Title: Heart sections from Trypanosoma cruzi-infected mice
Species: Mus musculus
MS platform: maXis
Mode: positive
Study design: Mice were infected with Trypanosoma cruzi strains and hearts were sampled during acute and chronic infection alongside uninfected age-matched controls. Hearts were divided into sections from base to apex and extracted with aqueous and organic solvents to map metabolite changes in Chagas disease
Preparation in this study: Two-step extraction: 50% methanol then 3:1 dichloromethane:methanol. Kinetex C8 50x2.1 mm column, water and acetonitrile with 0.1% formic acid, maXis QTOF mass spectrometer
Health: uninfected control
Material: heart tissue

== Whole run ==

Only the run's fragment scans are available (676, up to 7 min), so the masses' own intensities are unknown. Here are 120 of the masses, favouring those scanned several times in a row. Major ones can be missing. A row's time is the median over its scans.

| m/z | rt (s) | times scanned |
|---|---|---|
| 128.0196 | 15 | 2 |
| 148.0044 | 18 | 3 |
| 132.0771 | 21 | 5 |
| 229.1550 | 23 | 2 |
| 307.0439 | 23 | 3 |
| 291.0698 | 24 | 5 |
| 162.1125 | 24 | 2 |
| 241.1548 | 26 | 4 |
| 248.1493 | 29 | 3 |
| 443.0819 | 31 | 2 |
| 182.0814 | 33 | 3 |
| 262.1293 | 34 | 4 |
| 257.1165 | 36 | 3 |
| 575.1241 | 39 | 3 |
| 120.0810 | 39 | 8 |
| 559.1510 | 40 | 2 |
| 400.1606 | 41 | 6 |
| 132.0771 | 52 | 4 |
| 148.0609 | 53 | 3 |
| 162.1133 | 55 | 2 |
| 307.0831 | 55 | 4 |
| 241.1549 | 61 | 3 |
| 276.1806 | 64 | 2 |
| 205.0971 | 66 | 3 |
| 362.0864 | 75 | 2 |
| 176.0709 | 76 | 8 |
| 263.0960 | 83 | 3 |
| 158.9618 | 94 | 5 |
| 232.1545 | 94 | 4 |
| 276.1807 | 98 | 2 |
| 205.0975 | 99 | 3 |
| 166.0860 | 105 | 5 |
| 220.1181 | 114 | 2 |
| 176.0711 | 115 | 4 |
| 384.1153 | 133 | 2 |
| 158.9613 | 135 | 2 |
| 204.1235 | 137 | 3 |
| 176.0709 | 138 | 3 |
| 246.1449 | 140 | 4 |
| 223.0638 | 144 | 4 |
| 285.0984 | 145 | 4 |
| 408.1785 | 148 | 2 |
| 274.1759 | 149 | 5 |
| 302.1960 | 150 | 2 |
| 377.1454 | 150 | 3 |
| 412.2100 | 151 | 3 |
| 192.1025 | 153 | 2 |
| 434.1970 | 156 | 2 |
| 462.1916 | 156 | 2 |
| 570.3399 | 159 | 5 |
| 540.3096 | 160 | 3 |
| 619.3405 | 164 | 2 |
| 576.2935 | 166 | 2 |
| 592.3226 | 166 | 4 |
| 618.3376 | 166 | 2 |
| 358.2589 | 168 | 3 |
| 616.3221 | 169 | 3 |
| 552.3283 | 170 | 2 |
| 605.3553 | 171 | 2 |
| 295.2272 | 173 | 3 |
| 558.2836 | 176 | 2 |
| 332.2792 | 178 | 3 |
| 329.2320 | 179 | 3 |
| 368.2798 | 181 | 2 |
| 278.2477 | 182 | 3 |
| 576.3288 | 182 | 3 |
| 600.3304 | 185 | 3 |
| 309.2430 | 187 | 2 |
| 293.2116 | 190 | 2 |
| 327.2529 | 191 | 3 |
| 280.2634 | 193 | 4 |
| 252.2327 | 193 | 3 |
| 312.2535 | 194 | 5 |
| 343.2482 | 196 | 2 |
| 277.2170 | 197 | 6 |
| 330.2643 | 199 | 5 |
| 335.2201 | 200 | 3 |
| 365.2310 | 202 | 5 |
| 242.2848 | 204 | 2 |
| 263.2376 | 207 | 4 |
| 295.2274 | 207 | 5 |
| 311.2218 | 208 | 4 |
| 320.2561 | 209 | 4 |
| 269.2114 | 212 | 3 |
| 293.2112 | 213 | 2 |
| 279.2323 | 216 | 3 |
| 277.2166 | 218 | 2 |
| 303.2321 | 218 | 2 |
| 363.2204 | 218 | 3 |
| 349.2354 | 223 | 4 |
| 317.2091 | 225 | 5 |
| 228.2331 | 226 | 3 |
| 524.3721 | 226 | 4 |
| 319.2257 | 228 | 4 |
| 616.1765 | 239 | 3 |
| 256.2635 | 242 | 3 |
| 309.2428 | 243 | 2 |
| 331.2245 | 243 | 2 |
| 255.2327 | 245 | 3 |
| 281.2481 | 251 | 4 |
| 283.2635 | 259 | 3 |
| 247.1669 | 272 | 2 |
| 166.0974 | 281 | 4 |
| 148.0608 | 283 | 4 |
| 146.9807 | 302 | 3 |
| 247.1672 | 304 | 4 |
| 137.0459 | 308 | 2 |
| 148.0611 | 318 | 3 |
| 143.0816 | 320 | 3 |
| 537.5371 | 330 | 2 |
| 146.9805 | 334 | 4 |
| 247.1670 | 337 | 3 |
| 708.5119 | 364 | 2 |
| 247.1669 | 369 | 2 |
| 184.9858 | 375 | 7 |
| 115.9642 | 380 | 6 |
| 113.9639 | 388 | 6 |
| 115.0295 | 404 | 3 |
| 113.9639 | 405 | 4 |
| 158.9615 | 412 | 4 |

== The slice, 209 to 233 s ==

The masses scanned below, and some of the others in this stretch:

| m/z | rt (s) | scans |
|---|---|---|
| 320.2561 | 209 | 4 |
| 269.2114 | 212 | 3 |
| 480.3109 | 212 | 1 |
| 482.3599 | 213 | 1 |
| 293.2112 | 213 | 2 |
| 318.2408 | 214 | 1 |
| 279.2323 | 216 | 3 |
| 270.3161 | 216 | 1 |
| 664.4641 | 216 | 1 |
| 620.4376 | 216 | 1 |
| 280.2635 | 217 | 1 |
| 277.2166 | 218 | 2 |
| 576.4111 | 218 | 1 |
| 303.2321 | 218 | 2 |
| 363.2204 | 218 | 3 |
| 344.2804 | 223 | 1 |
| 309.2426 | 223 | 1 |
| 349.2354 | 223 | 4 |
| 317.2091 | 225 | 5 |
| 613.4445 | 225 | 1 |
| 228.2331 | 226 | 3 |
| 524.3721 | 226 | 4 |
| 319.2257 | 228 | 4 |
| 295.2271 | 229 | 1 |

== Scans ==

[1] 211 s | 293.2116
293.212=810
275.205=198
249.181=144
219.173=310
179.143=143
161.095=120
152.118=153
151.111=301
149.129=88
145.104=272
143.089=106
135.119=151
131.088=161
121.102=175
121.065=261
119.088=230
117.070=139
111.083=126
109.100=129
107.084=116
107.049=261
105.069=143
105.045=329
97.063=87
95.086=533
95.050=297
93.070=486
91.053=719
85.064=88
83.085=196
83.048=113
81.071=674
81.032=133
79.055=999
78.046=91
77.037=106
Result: Composition C18H29O3+; not identified further.
Annotated peaks:
- 293.212 C18H29O3+ precursor
- 219.173 C15H23O+ loss of C3H6O2
- 179.143 C12H19O+
- 161.095 C11H13O+
- 151.111 C10H15O+
- 121.102 C9H13+
- 121.065 C8H9O+
- 117.070 C9H9+
- 107.084 C8H11+
- 107.049 C7H7O+
- 105.069 C8H9+
- 97.063 C6H9O+
- 95.086 C7H11+
- 95.050 C6H7O+
- 93.070 C7H9+
- 91.053 C7H7+
- 85.064 C5H9O+
- 83.085 C6H11+
- 83.048 C5H7O+
- 81.071 C6H9+
- 79.055 C6H7+
- 77.037 C6H5+

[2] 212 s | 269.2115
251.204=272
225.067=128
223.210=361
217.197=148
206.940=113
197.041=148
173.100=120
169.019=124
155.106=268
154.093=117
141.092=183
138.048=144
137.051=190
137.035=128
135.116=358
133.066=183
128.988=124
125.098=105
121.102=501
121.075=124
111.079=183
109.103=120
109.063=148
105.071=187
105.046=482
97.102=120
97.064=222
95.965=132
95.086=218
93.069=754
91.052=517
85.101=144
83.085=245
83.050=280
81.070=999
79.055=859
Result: Composition C16H29O3+; not identified further.
Annotated peaks:
- 155.106 C9H15O2+
- 141.092 C8H13O2+
- 135.116 C10H15+
- 133.066 C9H9O+
- 121.102 C9H13+
- 111.079 C7H11O+
- 105.071 C8H9+
- 97.102 C7H13+
- 97.064 C6H9O+
- 95.086 C7H11+
- 93.069 C7H9+
- 85.101 C6H13+
- 83.085 C6H11+
- 83.050 C5H7O+
- 81.070 C6H9+
- 79.055 C6H7+

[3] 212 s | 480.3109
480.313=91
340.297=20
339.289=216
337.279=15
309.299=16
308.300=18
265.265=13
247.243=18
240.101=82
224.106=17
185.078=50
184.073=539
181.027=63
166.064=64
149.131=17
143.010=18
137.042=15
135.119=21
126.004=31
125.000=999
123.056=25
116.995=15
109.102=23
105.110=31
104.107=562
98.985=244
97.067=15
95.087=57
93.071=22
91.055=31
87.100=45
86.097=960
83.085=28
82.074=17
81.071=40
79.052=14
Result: Composition C23H47NO7P+; not identified further. Likely class: Glycerophospholipids.
Annotated peaks:
- 480.313 C23H47NO7P+ precursor
- 339.289 C21H39O3+
- 184.073 C5H15NO4P+
- 181.027 C5H10O5P+
- 125.000 C2H6O4P+
- 104.107 C5H14NO+
- 98.985 H4O4P+
- 95.087 C7H11+
- 86.097 C5H12N+
- 81.071 C6H9+

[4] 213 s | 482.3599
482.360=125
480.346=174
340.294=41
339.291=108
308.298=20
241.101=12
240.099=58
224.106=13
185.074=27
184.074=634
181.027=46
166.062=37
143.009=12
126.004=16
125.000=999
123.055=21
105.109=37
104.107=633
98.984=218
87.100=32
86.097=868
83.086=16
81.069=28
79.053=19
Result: C24H52NO6P, [M+H]+: LPC O-16:0 or an isomer (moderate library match).
Annotated peaks:
- 482.360 C24H53NO6P+ precursor
- 184.074 C5H15NO4P+
- 125.000 C2H6O4P+
- 104.107 C5H14NO+
- 98.984 H4O4P+
- 86.097 C5H12N+

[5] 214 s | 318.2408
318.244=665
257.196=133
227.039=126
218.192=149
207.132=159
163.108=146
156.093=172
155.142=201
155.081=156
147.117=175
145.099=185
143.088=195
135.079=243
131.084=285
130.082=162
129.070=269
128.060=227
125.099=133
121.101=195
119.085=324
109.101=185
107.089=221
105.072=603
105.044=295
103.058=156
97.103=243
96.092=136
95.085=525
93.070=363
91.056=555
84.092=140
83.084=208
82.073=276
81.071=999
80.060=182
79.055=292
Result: Ion formula probably C20H32NO2+.

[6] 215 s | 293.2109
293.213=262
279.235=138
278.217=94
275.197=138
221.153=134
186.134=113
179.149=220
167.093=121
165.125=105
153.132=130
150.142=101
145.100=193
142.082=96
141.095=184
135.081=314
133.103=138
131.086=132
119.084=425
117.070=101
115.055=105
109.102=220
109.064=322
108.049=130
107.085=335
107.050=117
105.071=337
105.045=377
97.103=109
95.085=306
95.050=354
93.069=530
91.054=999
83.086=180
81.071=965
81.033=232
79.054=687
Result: Composition C18H29O3+; not identified further.
Annotated peaks:
- 293.213 C18H29O3+ precursor
- 221.153 C14H21O2+ loss of C4H8O
- 145.100 C11H13+
- 135.081 C9H11O+
- 133.103 C10H13+
- 131.086 C10H11+
- 117.070 C9H9+
- 115.055 C9H7+
- 109.102 C8H13+
- 109.064 C7H9O+
- 107.085 C8H11+
- 105.071 C8H9+
- 95.085 C7H11+
- 95.050 C6H7O+
- 93.069 C7H9+
- 91.054 C7H7+
- 83.086 C6H11+
- 81.071 C6H9+
- 81.033 C5H5O+
- 79.054 C6H7+

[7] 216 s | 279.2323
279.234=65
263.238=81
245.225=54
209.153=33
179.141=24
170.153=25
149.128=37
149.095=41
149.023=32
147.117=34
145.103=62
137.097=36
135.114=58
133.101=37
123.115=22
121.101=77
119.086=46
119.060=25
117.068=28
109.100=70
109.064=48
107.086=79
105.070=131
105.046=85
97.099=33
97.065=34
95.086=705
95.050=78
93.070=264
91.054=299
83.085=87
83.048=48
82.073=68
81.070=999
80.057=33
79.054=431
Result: Composition C18H31O2+; not identified further.
Annotated peaks:
- 279.234 C18H31O2+ precursor
- 149.095 C10H13O+
- 121.101 C9H13+
- 119.086 C9H11+
- 109.100 C8H13+
- 109.064 C7H9O+
- 107.086 C8H11+
- 105.070 C8H9+
- 95.086 C7H11+
- 95.050 C6H7O+
- 93.070 C7H9+
- 91.054 C7H7+
- 83.085 C6H11+
- 83.048 C5H7O+
- 81.070 C6H9+
- 79.054 C6H7+

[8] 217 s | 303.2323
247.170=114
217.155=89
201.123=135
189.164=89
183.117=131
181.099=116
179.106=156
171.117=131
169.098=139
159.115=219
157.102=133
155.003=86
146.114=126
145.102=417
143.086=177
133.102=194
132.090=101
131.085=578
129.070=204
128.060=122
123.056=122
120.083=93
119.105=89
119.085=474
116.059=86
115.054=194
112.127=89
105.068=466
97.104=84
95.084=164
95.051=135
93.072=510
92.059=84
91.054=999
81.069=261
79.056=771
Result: Composition C20H31O2+; not identified further.
Annotated peaks:
- 247.170 C16H23O2+ loss of C4H8
- 189.164 C14H21+
- 179.106 C11H15O2+
- 171.117 C13H15+
- 157.102 C12H13+
- 145.102 C11H13+
- 143.086 C11H11+
- 133.102 C10H13+
- 131.085 C10H11+
- 129.070 C10H9+
- 119.085 C9H11+
- 115.054 C9H7+
- 95.051 C6H7O+
- 93.072 C7H9+
- 91.054 C7H7+
- 81.069 C6H9+
- 79.056 C6H7+

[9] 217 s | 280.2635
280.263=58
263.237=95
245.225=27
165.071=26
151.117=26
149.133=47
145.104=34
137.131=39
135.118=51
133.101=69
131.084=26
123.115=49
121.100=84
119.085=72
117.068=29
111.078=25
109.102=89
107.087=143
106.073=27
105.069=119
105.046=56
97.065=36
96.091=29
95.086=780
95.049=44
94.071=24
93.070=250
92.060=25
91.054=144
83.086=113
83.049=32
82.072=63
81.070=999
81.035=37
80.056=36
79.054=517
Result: Composition C18H34NO+; not identified further.
Annotated peaks:
- 280.263 C18H34NO+ precursor
- 263.237 C18H31O+ loss of NH3
- 149.133 C11H17+
- 135.118 C10H15+
- 133.101 C10H13+
- 121.100 C9H13+
- 119.085 C9H11+
- 109.102 C8H13+
- 107.087 C8H11+
- 105.069 C8H9+
- 95.086 C7H11+
- 95.049 C6H7O+
- 93.070 C7H9+
- 91.054 C7H7+
- 83.086 C6H11+
- 81.070 C6H9+
- 79.054 C6H7+

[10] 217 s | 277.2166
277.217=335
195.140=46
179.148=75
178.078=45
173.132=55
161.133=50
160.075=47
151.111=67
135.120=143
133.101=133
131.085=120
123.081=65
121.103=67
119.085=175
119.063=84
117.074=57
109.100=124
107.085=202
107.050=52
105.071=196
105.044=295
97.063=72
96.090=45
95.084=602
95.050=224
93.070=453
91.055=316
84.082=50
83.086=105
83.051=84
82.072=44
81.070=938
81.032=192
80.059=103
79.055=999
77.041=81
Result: Composition C18H29O2+; not identified further.
Annotated peaks:
- 277.217 C18H29O2+ precursor
- 195.140 C12H19O2+ loss of C6H10
- 173.132 C13H17+
- 161.133 C12H17+
- 151.111 C10H15O+
- 133.101 C10H13+
- 131.085 C10H11+
- 123.081 C8H11O+
- 121.103 C9H13+
- 119.085 C9H11+
- 109.100 C8H13+
- 107.085 C8H11+
- 105.071 C8H9+
- 97.063 C6H9O+
- 95.084 C7H11+
- 95.050 C6H7O+
- 93.070 C7H9+
- 91.055 C7H7+
- 83.086 C6H11+
- 81.070 C6H9+
- 81.032 C5H5O+
- 79.055 C6H7+

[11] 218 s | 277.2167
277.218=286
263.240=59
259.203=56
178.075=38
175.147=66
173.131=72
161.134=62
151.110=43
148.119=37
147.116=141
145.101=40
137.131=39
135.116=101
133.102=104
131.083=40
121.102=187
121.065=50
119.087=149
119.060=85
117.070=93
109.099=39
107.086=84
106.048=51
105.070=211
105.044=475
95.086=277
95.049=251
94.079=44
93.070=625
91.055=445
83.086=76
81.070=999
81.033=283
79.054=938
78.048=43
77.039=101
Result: Composition C18H29O2+; not identified further.
Annotated peaks:
- 277.218 C18H29O2+ precursor
- 259.203 C18H27O+ loss of H2O
- 175.147 C13H19+
- 173.131 C13H17+
- 161.134 C12H17+
- 147.116 C11H15+
- 135.116 C10H15+
- 133.102 C10H13+
- 121.102 C9H13+
- 121.065 C8H9O+
- 119.087 C9H11+
- 117.070 C9H9+
- 107.086 C8H11+
- 105.070 C8H9+
- 95.086 C7H11+
- 95.049 C6H7O+
- 93.070 C7H9+
- 91.055 C7H7+
- 83.086 C6H11+
- 81.070 C6H9+
- 81.033 C5H5O+
- 79.054 C6H7+
- 77.039 C6H5+

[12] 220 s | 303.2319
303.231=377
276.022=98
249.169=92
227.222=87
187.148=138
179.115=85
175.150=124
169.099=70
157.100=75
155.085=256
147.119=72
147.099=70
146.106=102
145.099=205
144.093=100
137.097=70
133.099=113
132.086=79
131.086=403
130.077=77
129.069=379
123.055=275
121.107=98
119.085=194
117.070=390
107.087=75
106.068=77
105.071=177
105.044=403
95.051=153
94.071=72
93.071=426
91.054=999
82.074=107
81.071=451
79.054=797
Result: Composition C20H31O2+; not identified further.
Annotated peaks:
- 303.231 C20H31O2+ precursor
- 187.148 C14H19+
- 175.150 C13H19+
- 155.085 C12H11+
- 147.119 C11H15+
- 137.097 C9H13O+
- 131.086 C10H11+
- 129.069 C10H9+
- 119.085 C9H11+
- 117.070 C9H9+
- 107.087 C8H11+
- 105.071 C8H9+
- 95.051 C6H7O+
- 93.071 C7H9+
- 91.054 C7H7+
- 81.071 C6H9+
- 79.054 C6H7+

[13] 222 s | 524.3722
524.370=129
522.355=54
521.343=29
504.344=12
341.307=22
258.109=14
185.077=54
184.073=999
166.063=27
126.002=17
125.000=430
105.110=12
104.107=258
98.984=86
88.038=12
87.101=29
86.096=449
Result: Lipid: LPC 18:0 (C26H54NO7P, [M+H]+). The spectrum gives chain length, not branching or attachment site.
Annotated peaks:
- 524.370 C26H55NO7P+ precursor
- 184.073 C5H15NO4P+
- 125.000 C2H6O4P+
- 104.107 C5H14NO+
- 98.984 H4O4P+
- 86.096 C5H12N+

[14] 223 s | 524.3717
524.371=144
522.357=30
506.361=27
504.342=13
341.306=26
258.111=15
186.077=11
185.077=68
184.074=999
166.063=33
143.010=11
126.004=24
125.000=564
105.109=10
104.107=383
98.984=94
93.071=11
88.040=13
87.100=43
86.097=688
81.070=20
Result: LPC 18:0, C26H54NO7P, [M+H]+; lysophosphatidylcholine by its class-specific fragments. The spectrum gives chain length, not branching or attachment site.
Annotated peaks:
- 524.371 C26H55NO7P+ precursor
- 184.074 C5H15NO4P+
- 125.000 C2H6O4P+
- 104.107 C5H14NO+
- 98.984 H4O4P+
- 86.097 C5H12N+

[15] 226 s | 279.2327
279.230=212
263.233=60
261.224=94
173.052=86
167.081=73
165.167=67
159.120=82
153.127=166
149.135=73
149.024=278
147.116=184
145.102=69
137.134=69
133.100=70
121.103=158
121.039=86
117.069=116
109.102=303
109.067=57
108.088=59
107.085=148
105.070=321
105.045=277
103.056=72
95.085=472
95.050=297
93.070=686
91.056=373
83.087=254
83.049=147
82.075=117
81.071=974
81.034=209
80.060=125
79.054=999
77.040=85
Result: Composition C18H31O2+; not identified further.
Annotated peaks:
- 279.230 C18H31O2+ precursor
- 261.224 C18H29O+ loss of H2O
- 153.127 C10H17O+
- 147.116 C11H15+
- 145.102 C11H13+
- 137.134 C10H17+
- 133.100 C10H13+
- 121.103 C9H13+
- 117.069 C9H9+
- 109.102 C8H13+
- 107.085 C8H11+
- 105.070 C8H9+
- 95.085 C7H11+
- 95.050 C6H7O+
- 93.070 C7H9+
- 91.056 C7H7+
- 83.087 C6H11+
- 83.049 C5H7O+
- 81.071 C6H9+
- 81.034 C5H5O+
- 79.054 C6H7+
- 77.040 C6H5+

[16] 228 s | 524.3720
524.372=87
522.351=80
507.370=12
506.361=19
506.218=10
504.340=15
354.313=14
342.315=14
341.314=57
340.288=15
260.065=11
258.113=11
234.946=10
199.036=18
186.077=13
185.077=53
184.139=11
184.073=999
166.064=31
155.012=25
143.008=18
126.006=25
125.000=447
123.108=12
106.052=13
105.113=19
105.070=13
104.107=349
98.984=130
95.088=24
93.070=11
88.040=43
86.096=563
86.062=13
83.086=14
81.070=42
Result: Lipid: LPC 18:0 (C26H54NO7P, [M+H]+).
Annotated peaks:
- 524.372 C26H55NO7P+ precursor
- 184.073 C5H15NO4P+
- 125.000 C2H6O4P+
- 104.107 C5H14NO+
- 98.984 H4O4P+
- 88.040 C3H6NO2+
- 86.096 C5H12N+
- 81.070 C6H9+

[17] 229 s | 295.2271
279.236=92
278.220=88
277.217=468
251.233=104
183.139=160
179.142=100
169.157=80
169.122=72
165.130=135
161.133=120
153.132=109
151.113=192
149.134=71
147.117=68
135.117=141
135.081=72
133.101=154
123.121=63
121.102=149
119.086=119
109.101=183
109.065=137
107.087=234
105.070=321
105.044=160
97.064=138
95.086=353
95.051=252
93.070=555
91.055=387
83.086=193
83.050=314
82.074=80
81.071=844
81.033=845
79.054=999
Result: Ion formula probably C18H31O3+.
Annotated peaks:
- 277.217 C18H29O2+ loss of H2O
- 183.139 C11H19O2+
- 179.142 C12H19O+
- 169.122 C10H17O2+
- 161.133 C12H17+
- 151.113 C10H15O+
- 149.134 C11H17+
- 147.117 C11H15+
- 135.117 C10H15+
- 135.081 C9H11O+
- 133.101 C10H13+
- 121.102 C9H13+
- 119.086 C9H11+
- 109.101 C8H13+
- 109.065 C7H9O+
- 107.087 C8H11+
- 105.070 C8H9+
- 97.064 C6H9O+
- 95.086 C7H11+
- 95.051 C6H7O+
- 93.070 C7H9+
- 91.055 C7H7+
- 83.086 C6H11+
- 83.050 C5H7O+
- 81.071 C6H9+
- 81.033 C5H5O+
- 79.054 C6H7+

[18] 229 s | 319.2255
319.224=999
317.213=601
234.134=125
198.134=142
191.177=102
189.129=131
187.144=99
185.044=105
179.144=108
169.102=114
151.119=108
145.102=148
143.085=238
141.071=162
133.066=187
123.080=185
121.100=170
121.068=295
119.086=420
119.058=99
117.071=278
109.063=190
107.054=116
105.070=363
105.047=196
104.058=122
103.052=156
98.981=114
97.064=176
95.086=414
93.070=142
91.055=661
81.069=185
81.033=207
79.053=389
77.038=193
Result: Composition C20H31O3+; not identified further.
Annotated peaks:
- 319.224 C20H31O3+ precursor
- 189.129 C13H17O+
- 179.144 C12H19O+
- 169.102 C13H13+
- 145.102 C11H13+
- 143.085 C11H11+
- 141.071 C11H9+
- 133.066 C9H9O+
- 123.080 C8H11O+
- 121.100 C9H13+
- 119.086 C9H11+
- 117.071 C9H9+
- 105.070 C8H9+
- 97.064 C6H9O+
- 95.086 C7H11+
- 93.070 C7H9+
- 91.055 C7H7+
- 81.069 C6H9+
- 81.033 C5H5O+
- 79.053 C6H7+
- 77.038 C6H5+

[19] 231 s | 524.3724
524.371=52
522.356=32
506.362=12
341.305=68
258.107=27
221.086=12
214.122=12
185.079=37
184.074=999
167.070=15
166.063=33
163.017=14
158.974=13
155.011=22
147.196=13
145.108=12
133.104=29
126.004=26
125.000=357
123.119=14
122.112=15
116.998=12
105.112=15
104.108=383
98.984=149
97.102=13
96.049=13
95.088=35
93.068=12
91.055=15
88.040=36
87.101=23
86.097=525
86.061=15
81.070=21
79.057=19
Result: Lipid: LPC 18:0 (C26H54NO7P, [M+H]+).
Annotated peaks:
- 524.371 C26H55NO7P+ precursor
- 341.305 C21H41O3+
- 125.000 C2H6O4P+
- 104.108 C5H14NO+
- 98.984 H4O4P+
- 86.097 C5H12N+

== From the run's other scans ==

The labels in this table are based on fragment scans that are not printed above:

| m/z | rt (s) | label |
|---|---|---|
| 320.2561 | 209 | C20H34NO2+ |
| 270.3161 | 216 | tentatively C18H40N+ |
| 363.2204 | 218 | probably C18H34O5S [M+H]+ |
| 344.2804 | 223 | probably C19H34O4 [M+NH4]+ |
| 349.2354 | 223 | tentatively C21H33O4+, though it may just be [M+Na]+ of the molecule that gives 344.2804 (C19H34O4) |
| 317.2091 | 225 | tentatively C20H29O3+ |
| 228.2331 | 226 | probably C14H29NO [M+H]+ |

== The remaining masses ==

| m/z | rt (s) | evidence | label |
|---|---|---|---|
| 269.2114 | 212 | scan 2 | C16H29O3+ |
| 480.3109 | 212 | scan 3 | C23H47NO7P+ |
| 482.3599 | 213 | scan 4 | tentatively LPC O-16:0 or an isomer, C24H52NO6P [M+H]+ |
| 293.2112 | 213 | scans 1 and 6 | C18H29O3+ |
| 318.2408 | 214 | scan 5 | tentatively C20H32NO2+ |
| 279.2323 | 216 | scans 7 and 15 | C18H31O2+ |
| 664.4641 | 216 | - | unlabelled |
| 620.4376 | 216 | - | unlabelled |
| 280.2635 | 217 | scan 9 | C18H34NO+ |
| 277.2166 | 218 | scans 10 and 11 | C18H29O2+ |
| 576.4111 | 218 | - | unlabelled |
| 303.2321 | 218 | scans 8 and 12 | C20H31O2+ |
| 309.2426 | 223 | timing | probably [M+H-H2O]+ of the molecule that gives 344.2804 (C19H34O4) |
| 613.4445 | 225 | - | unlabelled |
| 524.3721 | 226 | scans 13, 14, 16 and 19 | LPC 18:0, C26H54NO7P [M+H]+ |
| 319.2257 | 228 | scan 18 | C20H31O3+ |
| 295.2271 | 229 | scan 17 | tentatively C18H31O3+ |

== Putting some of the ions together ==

- At 223 s, 2 masses probably come from one molecule, C19H34O4: 344.2804 [M+NH4]+ and 309.2426 [M+H-H2O]+.